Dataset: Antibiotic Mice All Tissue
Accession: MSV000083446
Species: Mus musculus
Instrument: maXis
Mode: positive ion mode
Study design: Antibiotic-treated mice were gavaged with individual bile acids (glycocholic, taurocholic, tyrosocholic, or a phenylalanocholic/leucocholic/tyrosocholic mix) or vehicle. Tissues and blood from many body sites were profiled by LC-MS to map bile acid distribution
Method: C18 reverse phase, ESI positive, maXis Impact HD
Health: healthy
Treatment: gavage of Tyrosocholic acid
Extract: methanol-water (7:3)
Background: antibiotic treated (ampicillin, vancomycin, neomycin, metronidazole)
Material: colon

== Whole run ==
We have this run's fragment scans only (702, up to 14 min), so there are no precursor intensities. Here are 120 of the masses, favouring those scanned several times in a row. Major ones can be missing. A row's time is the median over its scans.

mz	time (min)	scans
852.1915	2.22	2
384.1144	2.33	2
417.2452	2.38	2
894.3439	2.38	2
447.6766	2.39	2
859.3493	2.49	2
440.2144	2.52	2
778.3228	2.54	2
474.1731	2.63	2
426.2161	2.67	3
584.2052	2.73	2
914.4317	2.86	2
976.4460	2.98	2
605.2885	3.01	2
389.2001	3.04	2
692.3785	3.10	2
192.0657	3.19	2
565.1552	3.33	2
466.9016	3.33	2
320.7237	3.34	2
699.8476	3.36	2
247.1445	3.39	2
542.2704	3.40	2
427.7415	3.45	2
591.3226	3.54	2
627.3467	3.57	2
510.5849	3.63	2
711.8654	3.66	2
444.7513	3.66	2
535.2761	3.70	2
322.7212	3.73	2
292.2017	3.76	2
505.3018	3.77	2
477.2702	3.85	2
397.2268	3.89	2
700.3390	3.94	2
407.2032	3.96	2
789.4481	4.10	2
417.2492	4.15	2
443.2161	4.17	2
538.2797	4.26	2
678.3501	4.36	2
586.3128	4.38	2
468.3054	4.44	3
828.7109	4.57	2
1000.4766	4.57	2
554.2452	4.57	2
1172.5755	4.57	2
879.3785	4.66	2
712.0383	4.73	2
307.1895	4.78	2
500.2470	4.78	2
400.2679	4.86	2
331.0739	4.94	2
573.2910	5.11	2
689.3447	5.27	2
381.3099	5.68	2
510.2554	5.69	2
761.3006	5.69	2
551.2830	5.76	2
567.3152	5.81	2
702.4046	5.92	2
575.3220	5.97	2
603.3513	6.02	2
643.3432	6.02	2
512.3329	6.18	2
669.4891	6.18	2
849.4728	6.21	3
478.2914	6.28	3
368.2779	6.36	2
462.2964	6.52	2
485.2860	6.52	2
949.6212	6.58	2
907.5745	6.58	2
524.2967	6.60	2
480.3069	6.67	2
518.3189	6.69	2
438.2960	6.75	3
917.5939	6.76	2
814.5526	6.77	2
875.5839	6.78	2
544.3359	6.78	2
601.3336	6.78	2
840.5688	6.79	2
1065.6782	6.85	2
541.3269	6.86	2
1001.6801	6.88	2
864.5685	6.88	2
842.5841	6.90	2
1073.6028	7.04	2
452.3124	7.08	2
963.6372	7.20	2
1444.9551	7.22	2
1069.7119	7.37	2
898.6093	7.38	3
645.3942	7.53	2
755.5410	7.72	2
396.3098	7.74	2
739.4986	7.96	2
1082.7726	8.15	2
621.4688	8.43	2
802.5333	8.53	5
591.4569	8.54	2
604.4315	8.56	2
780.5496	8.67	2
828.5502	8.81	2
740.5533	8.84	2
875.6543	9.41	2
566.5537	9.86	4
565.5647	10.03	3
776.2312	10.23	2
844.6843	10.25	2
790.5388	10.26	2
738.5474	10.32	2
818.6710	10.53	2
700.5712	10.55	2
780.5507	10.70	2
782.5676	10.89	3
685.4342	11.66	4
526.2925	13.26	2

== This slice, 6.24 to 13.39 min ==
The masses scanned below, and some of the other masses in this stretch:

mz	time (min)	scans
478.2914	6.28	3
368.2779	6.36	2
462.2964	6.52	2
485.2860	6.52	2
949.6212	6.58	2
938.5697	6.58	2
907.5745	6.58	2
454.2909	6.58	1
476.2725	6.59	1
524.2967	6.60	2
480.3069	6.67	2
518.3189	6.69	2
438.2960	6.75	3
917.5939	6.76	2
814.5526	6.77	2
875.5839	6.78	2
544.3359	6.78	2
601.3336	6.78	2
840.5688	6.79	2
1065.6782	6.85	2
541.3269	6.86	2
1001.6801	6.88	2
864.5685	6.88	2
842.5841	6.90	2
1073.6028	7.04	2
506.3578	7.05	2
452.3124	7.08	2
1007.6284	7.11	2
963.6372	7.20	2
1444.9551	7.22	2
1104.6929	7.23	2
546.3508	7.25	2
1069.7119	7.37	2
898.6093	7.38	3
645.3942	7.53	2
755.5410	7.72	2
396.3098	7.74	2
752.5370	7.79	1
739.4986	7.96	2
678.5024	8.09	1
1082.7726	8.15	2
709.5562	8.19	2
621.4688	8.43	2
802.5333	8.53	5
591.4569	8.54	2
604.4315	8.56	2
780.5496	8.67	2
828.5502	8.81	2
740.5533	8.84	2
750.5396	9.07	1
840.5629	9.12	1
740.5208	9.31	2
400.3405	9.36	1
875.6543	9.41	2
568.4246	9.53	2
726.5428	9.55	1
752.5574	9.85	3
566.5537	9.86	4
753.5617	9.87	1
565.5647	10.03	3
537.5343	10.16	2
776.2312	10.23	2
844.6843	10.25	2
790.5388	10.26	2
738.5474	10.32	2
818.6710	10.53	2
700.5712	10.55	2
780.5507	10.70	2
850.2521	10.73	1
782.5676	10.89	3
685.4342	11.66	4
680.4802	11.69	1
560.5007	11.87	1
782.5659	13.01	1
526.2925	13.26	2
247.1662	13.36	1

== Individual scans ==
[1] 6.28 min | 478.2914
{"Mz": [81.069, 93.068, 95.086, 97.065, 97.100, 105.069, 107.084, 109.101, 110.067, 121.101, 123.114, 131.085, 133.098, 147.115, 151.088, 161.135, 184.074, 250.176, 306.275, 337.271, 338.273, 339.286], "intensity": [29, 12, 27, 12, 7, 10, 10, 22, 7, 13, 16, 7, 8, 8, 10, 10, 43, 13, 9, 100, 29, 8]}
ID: Composition C23H45NO7P+; not identified further. (p = 0.99).
Assigned peaks: m/z 339.286 C21H39O3+ (loss of C2H6NO4P); m/z 337.271 C21H37O3+ (loss of C2H8NO4P); m/z 131.085 C10H11+; m/z 121.101 C9H13+; m/z 109.101 C8H13+; m/z 107.084 C8H11+; m/z 105.069 C8H9+; m/z 97.100 C7H13+; m/z 97.065 C6H9O+; m/z 95.086 C7H11+; m/z 93.068 C7H9+; m/z 81.069 C6H9+

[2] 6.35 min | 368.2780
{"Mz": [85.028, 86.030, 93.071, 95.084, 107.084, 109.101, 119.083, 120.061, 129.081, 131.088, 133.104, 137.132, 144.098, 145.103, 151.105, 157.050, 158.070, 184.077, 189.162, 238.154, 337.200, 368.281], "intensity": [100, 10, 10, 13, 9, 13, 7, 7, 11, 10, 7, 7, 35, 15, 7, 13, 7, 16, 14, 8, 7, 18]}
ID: Composition C21H38NO4+; not identified further. (p = 0.96).
Assigned peaks: m/z 368.281 C21H38NO4+ precursor; m/z 189.162 C14H21+ (loss of C7H17NO4); m/z 157.050 C7H9O4+; m/z 137.132 C10H17+; m/z 109.101 C8H13+; m/z 95.084 C7H11+; m/z 85.028 C4H5O2+

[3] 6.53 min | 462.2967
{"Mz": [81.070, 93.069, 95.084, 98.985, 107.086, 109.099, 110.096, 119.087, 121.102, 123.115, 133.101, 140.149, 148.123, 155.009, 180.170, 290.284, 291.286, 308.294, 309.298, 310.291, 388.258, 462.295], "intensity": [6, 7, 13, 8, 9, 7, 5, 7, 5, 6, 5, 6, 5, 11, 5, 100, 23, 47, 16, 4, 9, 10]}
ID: Composition C23H45NO6P+; not identified further. (p = 0.94). Likely class: Glycerophospholipids.
Assigned peaks: m/z 462.295 C23H45NO6P+ precursor; m/z 388.258 C20H39NO4P+ (loss of C3H6O2); m/z 308.294 C20H38NO+ (loss of C3H7O5P); m/z 290.284 C20H36N+ (loss of C3H9O6P); m/z 155.009 C3H8O5P+; m/z 133.101 C10H13+; m/z 123.115 C9H15+; m/z 121.102 C9H13+; m/z 110.096 C7H12N+; m/z 107.086 C8H11+; m/z 98.985 H4O4P+; m/z 95.084 C7H11+; m/z 93.069 C7H9+; m/z 81.070 C6H9+

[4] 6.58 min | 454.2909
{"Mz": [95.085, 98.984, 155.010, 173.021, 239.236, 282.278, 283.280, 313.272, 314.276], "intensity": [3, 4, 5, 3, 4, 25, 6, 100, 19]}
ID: Lipid: LPE 16:0 (C21H44NO7P, [M+H]+). The spectrum gives chain length, not branching or attachment site.
Assigned peaks: m/z 313.272 C19H37O3+ (loss of C2H8NO4P); m/z 282.278 C18H36NO+ (loss of C3H9O6P); m/z 239.236 C16H31O+; m/z 155.010 C3H8O5P+

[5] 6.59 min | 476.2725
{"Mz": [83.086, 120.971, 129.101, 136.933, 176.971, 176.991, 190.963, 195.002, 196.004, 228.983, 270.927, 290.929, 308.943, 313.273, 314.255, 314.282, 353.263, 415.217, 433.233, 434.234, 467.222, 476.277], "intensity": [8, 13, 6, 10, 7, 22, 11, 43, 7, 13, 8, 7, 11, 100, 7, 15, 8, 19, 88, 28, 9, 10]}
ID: Appears at about the same time as scan 4, and together they fit one molecule, C21H44NO7P, as [M+H]+ there and [M+Na]+ here. C21H44NO7P, [M+Na]+: LPE 16:0 or an isomer (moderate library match).
Assigned peaks: m/z 476.277 C21H44NNaO7P+ precursor; m/z 433.233 C19H39NaO7P+ (loss of C2H5N); m/z 353.263 C19H38NaO4+ (loss of C2H6NO3P); m/z 313.273 C19H37O3+ (loss of C2H7NNaO4P); m/z 195.002 C3H9NaO6P+; m/z 176.991 C3H7NaO5P+; m/z 83.086 C6H11+

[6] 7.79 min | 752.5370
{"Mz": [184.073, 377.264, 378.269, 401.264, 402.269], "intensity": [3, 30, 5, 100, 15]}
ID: Tentative formulas, best first: C39H79NO10P+, score 0.08.

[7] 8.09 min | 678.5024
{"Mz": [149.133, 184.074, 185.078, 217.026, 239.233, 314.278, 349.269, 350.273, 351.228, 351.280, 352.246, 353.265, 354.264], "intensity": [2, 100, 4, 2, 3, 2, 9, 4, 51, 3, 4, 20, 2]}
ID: Fragments are those of a phosphatidylcholine. Mass fits PC 28:0, C36H72NO8P, as [M+H]+. Sum composition; the individual chains are not resolved.
Assigned peaks: m/z 353.265 C21H37O4+

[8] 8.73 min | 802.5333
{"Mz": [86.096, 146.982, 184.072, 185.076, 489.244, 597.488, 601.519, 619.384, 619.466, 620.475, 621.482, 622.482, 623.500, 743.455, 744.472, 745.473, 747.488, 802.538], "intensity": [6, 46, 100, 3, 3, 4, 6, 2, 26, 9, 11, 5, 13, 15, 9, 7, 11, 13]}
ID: Composition C44H78NNaO8P+; not identified further. (p = 0.94). Likely class: Glycerophospholipids.
Assigned peaks: m/z 802.538 C44H78NNaO8P+ precursor; m/z 745.473 C41H71NaO8P+ (loss of C3H7N); m/z 743.455 C41H69NaO8P+ (loss of C3H9N); m/z 86.096 C5H12N+

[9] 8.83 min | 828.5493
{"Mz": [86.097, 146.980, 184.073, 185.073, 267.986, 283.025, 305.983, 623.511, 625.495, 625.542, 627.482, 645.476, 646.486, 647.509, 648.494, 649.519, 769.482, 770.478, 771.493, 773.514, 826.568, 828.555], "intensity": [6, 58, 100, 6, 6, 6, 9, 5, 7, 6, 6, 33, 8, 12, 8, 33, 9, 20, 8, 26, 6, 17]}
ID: Likely formula C48H80NO9P ([M+H-H2O]+, ion C48H79NO8P+). (p = 0.76).
Assigned peaks: m/z 828.555 C48H79NO8P+ precursor; m/z 773.514 C45H74O8P+ (loss of C3H5N); m/z 771.493 C45H72O8P+ (loss of C3H7N); m/z 770.478 C44H69NO8P+ (loss of C4H10); m/z 769.482 C45H70O8P+ (loss of C3H9N); m/z 184.073 C5H15NO4P+; m/z 86.097 C5H12N+

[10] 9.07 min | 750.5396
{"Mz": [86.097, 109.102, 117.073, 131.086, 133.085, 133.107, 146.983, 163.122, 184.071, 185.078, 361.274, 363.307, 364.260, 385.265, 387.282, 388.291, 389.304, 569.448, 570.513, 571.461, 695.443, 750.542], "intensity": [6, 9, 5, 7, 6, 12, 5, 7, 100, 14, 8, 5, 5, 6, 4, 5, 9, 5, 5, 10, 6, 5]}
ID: Best ion formula, uncertain: C43H77NO7P+.

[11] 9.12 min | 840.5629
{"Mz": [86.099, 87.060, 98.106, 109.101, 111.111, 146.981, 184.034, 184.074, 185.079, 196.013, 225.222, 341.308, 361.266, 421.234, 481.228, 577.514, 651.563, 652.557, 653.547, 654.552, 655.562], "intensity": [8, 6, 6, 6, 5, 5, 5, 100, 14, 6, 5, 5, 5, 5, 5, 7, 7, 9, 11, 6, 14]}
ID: Best ion formula, uncertain: C44H84NNaO10P+. Another ion of the same compound would help confirm this. (p = 0.64).
Assigned peaks: m/z 225.222 C15H29O+; m/z 196.013 C6H8NNaO3P+; m/z 146.981 C2H5NaO4P+; m/z 109.101 C8H13+

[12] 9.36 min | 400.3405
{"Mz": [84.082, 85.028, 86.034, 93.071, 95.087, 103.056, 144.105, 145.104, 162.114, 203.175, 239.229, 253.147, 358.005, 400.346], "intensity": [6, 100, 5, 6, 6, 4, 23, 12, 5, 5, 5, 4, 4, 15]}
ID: Composition C23H46NO4+; not identified further. A better scan would help confirm this. (p = 0.94).
Assigned peaks: m/z 400.346 C23H46NO4+ precursor; m/z 93.071 C7H9+; m/z 85.028 C4H5O2+

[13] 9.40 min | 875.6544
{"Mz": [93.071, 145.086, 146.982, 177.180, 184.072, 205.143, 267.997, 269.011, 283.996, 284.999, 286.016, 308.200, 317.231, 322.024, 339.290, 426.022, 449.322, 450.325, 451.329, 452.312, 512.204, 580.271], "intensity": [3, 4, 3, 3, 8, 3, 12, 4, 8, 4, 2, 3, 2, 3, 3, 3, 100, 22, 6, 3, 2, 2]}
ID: Best ion formula, uncertain: C50H92NaO10+.

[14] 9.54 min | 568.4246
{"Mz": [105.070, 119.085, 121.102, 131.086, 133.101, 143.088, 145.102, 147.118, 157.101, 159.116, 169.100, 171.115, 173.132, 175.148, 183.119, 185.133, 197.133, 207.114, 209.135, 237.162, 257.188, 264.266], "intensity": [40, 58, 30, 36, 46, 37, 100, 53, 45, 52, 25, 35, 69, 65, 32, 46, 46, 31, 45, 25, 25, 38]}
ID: Small ions: 173.132 C13H17+, 145.102 C11H13+, 133.101 C10H13+, 131.086 C10H11+, 121.102 C9H13+, 119.085 C9H11+.

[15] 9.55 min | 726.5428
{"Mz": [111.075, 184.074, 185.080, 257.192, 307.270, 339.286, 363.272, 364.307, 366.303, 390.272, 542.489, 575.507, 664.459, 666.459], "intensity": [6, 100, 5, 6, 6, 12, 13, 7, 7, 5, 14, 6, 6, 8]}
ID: Best ion formula, uncertain: C41H77NO7P+. A better scan would help confirm this. (p = 0.80).
Assigned peaks: m/z 575.507 C37H67O4+ (loss of C4H10NO3P); m/z 339.286 C21H39O3+

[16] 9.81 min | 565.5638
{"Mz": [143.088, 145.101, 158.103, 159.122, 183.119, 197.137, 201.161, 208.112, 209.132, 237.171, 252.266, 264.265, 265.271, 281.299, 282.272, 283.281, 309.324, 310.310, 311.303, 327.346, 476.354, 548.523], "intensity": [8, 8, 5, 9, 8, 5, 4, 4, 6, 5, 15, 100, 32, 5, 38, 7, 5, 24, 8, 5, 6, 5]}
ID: Best ion formula, uncertain: C36H73N2O2+. Much of the strong signal is not assigned to this ion.

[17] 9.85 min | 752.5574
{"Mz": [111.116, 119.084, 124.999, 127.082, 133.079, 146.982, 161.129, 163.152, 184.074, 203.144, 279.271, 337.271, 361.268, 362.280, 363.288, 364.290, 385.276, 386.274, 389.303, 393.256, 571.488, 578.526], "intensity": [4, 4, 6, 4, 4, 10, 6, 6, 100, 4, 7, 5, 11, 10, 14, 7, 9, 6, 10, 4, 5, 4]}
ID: Best ion formula, uncertain: C43H79NO7P+.
Assigned peaks: m/z 389.303 C25H41O3+; m/z 363.288 C23H39O3+; m/z 362.280 C19H41NO3P+; m/z 337.271 C21H37O3+; m/z 203.144 C14H19O+; m/z 124.999 C2H6O4P+; m/z 119.084 C9H11+

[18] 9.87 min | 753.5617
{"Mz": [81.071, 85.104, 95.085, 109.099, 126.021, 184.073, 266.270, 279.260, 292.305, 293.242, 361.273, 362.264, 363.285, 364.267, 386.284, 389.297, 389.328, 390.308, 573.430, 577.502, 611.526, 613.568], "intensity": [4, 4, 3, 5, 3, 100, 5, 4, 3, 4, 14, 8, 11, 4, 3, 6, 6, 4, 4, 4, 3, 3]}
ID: Best ion formula, uncertain: C43H79NO7P+.

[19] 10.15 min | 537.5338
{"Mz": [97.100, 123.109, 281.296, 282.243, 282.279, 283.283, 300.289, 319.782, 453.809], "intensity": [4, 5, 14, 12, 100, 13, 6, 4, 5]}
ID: [M+H]+ of C34H68N2O2; a weak lead is N-[2-(hexadecanoylamino)ethyl]hexadecanamide, CCCCCCCCCCCCCCCC(=O)NCCNC(=O)CCCCCCCCCCCCCCC or something close to it. (p = 0.69).
Assigned peaks: m/z 300.289 C18H38NO2+; m/z 282.279 C18H36NO+; m/z 282.243 C17H32NO2+; m/z 281.296 C18H37N2+; m/z 97.100 C7H13+

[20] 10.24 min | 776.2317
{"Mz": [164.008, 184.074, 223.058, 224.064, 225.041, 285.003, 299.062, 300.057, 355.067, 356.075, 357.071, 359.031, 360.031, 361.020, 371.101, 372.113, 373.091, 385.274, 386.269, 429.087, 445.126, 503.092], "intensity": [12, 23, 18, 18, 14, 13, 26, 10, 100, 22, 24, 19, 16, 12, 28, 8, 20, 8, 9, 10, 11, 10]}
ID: Reads as siloxane background ion. (p = 0.95)

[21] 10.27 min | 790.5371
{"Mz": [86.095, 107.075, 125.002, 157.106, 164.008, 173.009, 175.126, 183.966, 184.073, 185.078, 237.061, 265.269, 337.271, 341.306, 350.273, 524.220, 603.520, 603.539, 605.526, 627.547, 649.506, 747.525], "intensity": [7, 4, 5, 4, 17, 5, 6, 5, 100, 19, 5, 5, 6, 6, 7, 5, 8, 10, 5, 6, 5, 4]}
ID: Best ion formula, uncertain: C45H77NO8P+. (p = 0.76).
Assigned peaks: m/z 747.525 C44H76O7P+ (loss of HNCO); m/z 603.539 C39H71O4+ (loss of C6H6NO4P); m/z 341.306 C21H41O3+; m/z 337.271 C21H37O3+; m/z 184.073 C5H15NO4P+; m/z 86.095 C5H12N+

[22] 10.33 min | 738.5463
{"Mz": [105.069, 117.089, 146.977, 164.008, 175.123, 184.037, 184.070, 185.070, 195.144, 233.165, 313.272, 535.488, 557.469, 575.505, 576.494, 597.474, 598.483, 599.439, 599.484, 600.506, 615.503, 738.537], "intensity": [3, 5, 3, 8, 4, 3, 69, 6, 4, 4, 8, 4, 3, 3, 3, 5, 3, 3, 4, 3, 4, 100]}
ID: Composition C42H77NO7P+; not identified further. A better scan would help confirm this.

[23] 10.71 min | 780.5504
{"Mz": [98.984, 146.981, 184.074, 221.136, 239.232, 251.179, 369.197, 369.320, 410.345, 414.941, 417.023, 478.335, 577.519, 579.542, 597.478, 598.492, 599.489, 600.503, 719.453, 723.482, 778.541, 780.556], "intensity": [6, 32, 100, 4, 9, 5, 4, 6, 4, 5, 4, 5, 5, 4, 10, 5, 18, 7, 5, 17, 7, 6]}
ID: Best ion formula, uncertain: C42H80NNaO8P+. (p = 0.62).
Assigned peaks: m/z 780.556 C42H80NNaO8P+ precursor; m/z 579.542 C39H72NaO+; m/z 251.179 C19H23+; m/z 146.981 C2H5NaO4P+

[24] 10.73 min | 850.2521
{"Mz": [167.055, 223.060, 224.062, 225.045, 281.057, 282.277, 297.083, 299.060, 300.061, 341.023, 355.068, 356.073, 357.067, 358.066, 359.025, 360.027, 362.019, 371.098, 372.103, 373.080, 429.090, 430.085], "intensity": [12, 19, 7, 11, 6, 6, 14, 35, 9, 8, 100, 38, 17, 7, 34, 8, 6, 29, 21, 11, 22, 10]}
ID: Reads as siloxane background ion. (p = 0.95)

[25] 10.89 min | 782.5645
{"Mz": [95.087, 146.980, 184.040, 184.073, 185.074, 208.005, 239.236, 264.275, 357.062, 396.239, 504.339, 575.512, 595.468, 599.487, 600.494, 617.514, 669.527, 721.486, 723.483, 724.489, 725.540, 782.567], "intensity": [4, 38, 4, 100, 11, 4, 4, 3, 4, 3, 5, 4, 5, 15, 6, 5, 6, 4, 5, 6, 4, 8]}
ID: Likely the lipid PC 36:4 (C44H80NO8P, [M+H]+). (p = 0.89).
Assigned peaks: m/z 782.567 C44H81NO8P+ precursor; m/z 725.540 C42H78O7P+ (loss of C2H3NO); m/z 724.489 C40H71NO8P+ (loss of C4H10); m/z 595.468 C32H68O7P+ (loss of C12H13NO); m/z 504.339 C26H51NO6P+; m/z 239.236 C16H31O+; m/z 184.073 C5H15NO4P+; m/z 95.087 C7H11+

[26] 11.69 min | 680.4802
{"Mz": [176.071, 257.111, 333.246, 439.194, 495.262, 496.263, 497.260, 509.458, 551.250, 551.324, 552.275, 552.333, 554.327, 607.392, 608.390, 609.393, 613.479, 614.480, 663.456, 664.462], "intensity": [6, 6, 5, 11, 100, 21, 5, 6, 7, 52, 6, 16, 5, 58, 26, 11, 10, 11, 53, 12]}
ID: Best ion formula, uncertain: C42H67NO4P+. (p = 0.86). Likely class: Organic phosphoric acids and derivatives.
Assigned peaks: m/z 663.456 C42H64O4P+ (loss of NH3); m/z 613.479 C39H66O3P+ (loss of C3HNO); m/z 608.390 C37H55NO4P+ (loss of C5H12); m/z 607.392 C38H56O4P+ (loss of C4H11N); m/z 551.324 C34H48O4P+ (loss of C8H19N); m/z 495.262 C30H40O4P+ (loss of C12H27N)

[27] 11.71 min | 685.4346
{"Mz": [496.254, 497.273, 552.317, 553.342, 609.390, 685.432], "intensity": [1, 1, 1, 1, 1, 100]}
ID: Best ion formula, uncertain: C42H63NaO4P+. Another ion of the same compound would help confirm this.

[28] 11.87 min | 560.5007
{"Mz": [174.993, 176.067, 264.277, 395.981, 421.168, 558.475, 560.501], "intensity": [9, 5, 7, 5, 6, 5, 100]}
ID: Best ion formula, uncertain: C34H67NNaO3+. A better scan would help confirm this.

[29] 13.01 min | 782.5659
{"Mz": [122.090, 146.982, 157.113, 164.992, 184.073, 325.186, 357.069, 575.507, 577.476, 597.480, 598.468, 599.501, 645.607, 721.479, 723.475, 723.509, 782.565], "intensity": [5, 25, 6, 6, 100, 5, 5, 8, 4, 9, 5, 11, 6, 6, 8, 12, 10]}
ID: Best ion formula, uncertain: C42H82NNaO8P+. (p = 0.64).
Assigned peaks: m/z 782.565 C42H82NNaO8P+ precursor; m/z 575.507 C37H67O4+; m/z 164.992 C2H7NaO5P+; m/z 146.982 C2H5NaO4P+

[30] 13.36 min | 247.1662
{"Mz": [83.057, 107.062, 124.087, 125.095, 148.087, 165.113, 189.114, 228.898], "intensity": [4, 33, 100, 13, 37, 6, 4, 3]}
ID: Best ion formula, uncertain: C16H23O2+. (p = 0.54).
Assigned peaks: m/z 125.095 C8H13O+ (loss of C8H10O)

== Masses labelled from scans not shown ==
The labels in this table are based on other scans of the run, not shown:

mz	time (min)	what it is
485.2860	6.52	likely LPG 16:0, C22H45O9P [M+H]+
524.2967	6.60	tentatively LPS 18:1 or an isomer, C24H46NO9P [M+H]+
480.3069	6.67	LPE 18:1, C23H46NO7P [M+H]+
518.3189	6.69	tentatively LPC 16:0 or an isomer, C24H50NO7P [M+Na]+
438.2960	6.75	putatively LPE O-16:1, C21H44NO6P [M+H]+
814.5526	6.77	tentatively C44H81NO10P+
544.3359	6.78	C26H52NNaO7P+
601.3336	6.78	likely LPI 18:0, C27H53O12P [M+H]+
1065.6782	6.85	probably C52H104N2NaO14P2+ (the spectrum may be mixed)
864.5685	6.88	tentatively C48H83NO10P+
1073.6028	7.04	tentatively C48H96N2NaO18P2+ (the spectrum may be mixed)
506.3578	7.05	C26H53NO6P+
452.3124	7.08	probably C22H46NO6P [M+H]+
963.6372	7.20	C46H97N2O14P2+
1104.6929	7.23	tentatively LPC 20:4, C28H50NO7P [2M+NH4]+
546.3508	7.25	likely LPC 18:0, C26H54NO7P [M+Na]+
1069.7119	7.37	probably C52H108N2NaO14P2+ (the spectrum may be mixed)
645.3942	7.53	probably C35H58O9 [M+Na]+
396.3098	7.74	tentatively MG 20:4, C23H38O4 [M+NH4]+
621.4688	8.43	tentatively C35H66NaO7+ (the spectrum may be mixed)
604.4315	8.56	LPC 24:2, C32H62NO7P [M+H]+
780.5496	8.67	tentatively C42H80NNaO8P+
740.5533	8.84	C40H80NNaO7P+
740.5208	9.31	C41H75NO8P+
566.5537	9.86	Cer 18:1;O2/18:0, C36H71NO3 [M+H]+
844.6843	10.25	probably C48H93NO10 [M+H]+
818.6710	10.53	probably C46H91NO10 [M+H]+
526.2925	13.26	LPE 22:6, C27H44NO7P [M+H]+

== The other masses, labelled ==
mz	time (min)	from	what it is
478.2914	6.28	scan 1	C23H45NO7P+
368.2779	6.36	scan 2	C21H38NO4+
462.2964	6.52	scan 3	C23H45NO6P+
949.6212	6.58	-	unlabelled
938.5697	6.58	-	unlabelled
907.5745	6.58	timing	probably [2M+H]+ of the molecule that gives 454.2909 (LPE 16:0)
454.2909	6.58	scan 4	LPE 16:0, C21H44NO7P [M+H]+
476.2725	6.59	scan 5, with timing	probably [M+Na]+ of the molecule that gives 454.2909 (LPE 16:0)
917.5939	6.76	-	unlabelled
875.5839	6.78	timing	probably [2M+H]+ of the molecule that gives 438.2960 (putatively LPE O-16:1)
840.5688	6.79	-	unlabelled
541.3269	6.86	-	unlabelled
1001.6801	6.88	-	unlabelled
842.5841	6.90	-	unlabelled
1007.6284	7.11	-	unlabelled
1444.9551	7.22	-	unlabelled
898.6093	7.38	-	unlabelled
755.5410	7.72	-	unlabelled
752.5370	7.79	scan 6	unlabelled
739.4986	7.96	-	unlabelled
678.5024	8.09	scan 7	PC 28:0, C36H72NO8P [M+H]+
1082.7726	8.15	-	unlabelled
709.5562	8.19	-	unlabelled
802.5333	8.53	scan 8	C44H78NNaO8P+
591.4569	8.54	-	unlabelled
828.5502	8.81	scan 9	probably C48H80NO9P [M+H-H2O]+
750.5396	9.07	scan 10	tentatively C43H77NO7P+
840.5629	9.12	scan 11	tentatively C44H84NNaO10P+
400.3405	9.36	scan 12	probably C23H46NO4+
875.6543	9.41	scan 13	tentatively C50H92NaO10+
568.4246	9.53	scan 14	unlabelled
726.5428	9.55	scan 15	tentatively C41H77NO7P+
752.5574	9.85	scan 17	tentatively C43H79NO7P+
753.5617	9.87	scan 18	perhaps an isotope peak of C43H79NO7P+
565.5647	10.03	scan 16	tentatively C36H73N2O2+ (the spectrum may be mixed)
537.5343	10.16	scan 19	tentatively N-[2-(hexadecanoylamino)ethyl]hexadecanamide or an isomer, C34H68N2O2 [M+H]+, usually a lab contaminant
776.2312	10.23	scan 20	probably a siloxane background ion
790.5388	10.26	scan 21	tentatively C45H77NO8P+
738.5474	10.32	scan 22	probably C42H77NO7P+
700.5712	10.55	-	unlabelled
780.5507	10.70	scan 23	tentatively C42H80NNaO8P+
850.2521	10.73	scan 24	probably a siloxane background ion
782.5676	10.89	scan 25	likely PC 36:4, C44H80NO8P [M+H]+
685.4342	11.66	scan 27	tentatively C42H63NaO4P+
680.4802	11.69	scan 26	tentatively C42H67NO4P+
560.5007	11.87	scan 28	tentatively C34H67NNaO3+
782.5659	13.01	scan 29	tentatively C42H82NNaO8P+
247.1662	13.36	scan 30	tentatively C16H23O2+

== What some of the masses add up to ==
- At 6.58 min, 3 masses probably come from one molecule, LPE 16:0 (C21H44NO7P): 454.2909 [M+H]+, 476.2725 [M+Na]+ and 907.5745 [2M+H]+.
- At 6.75 min, 2 masses probably come from one molecule, putatively LPE O-16:1 (C21H44NO6P): 438.2960 [M+H]+ and 875.5839 [2M+H]+.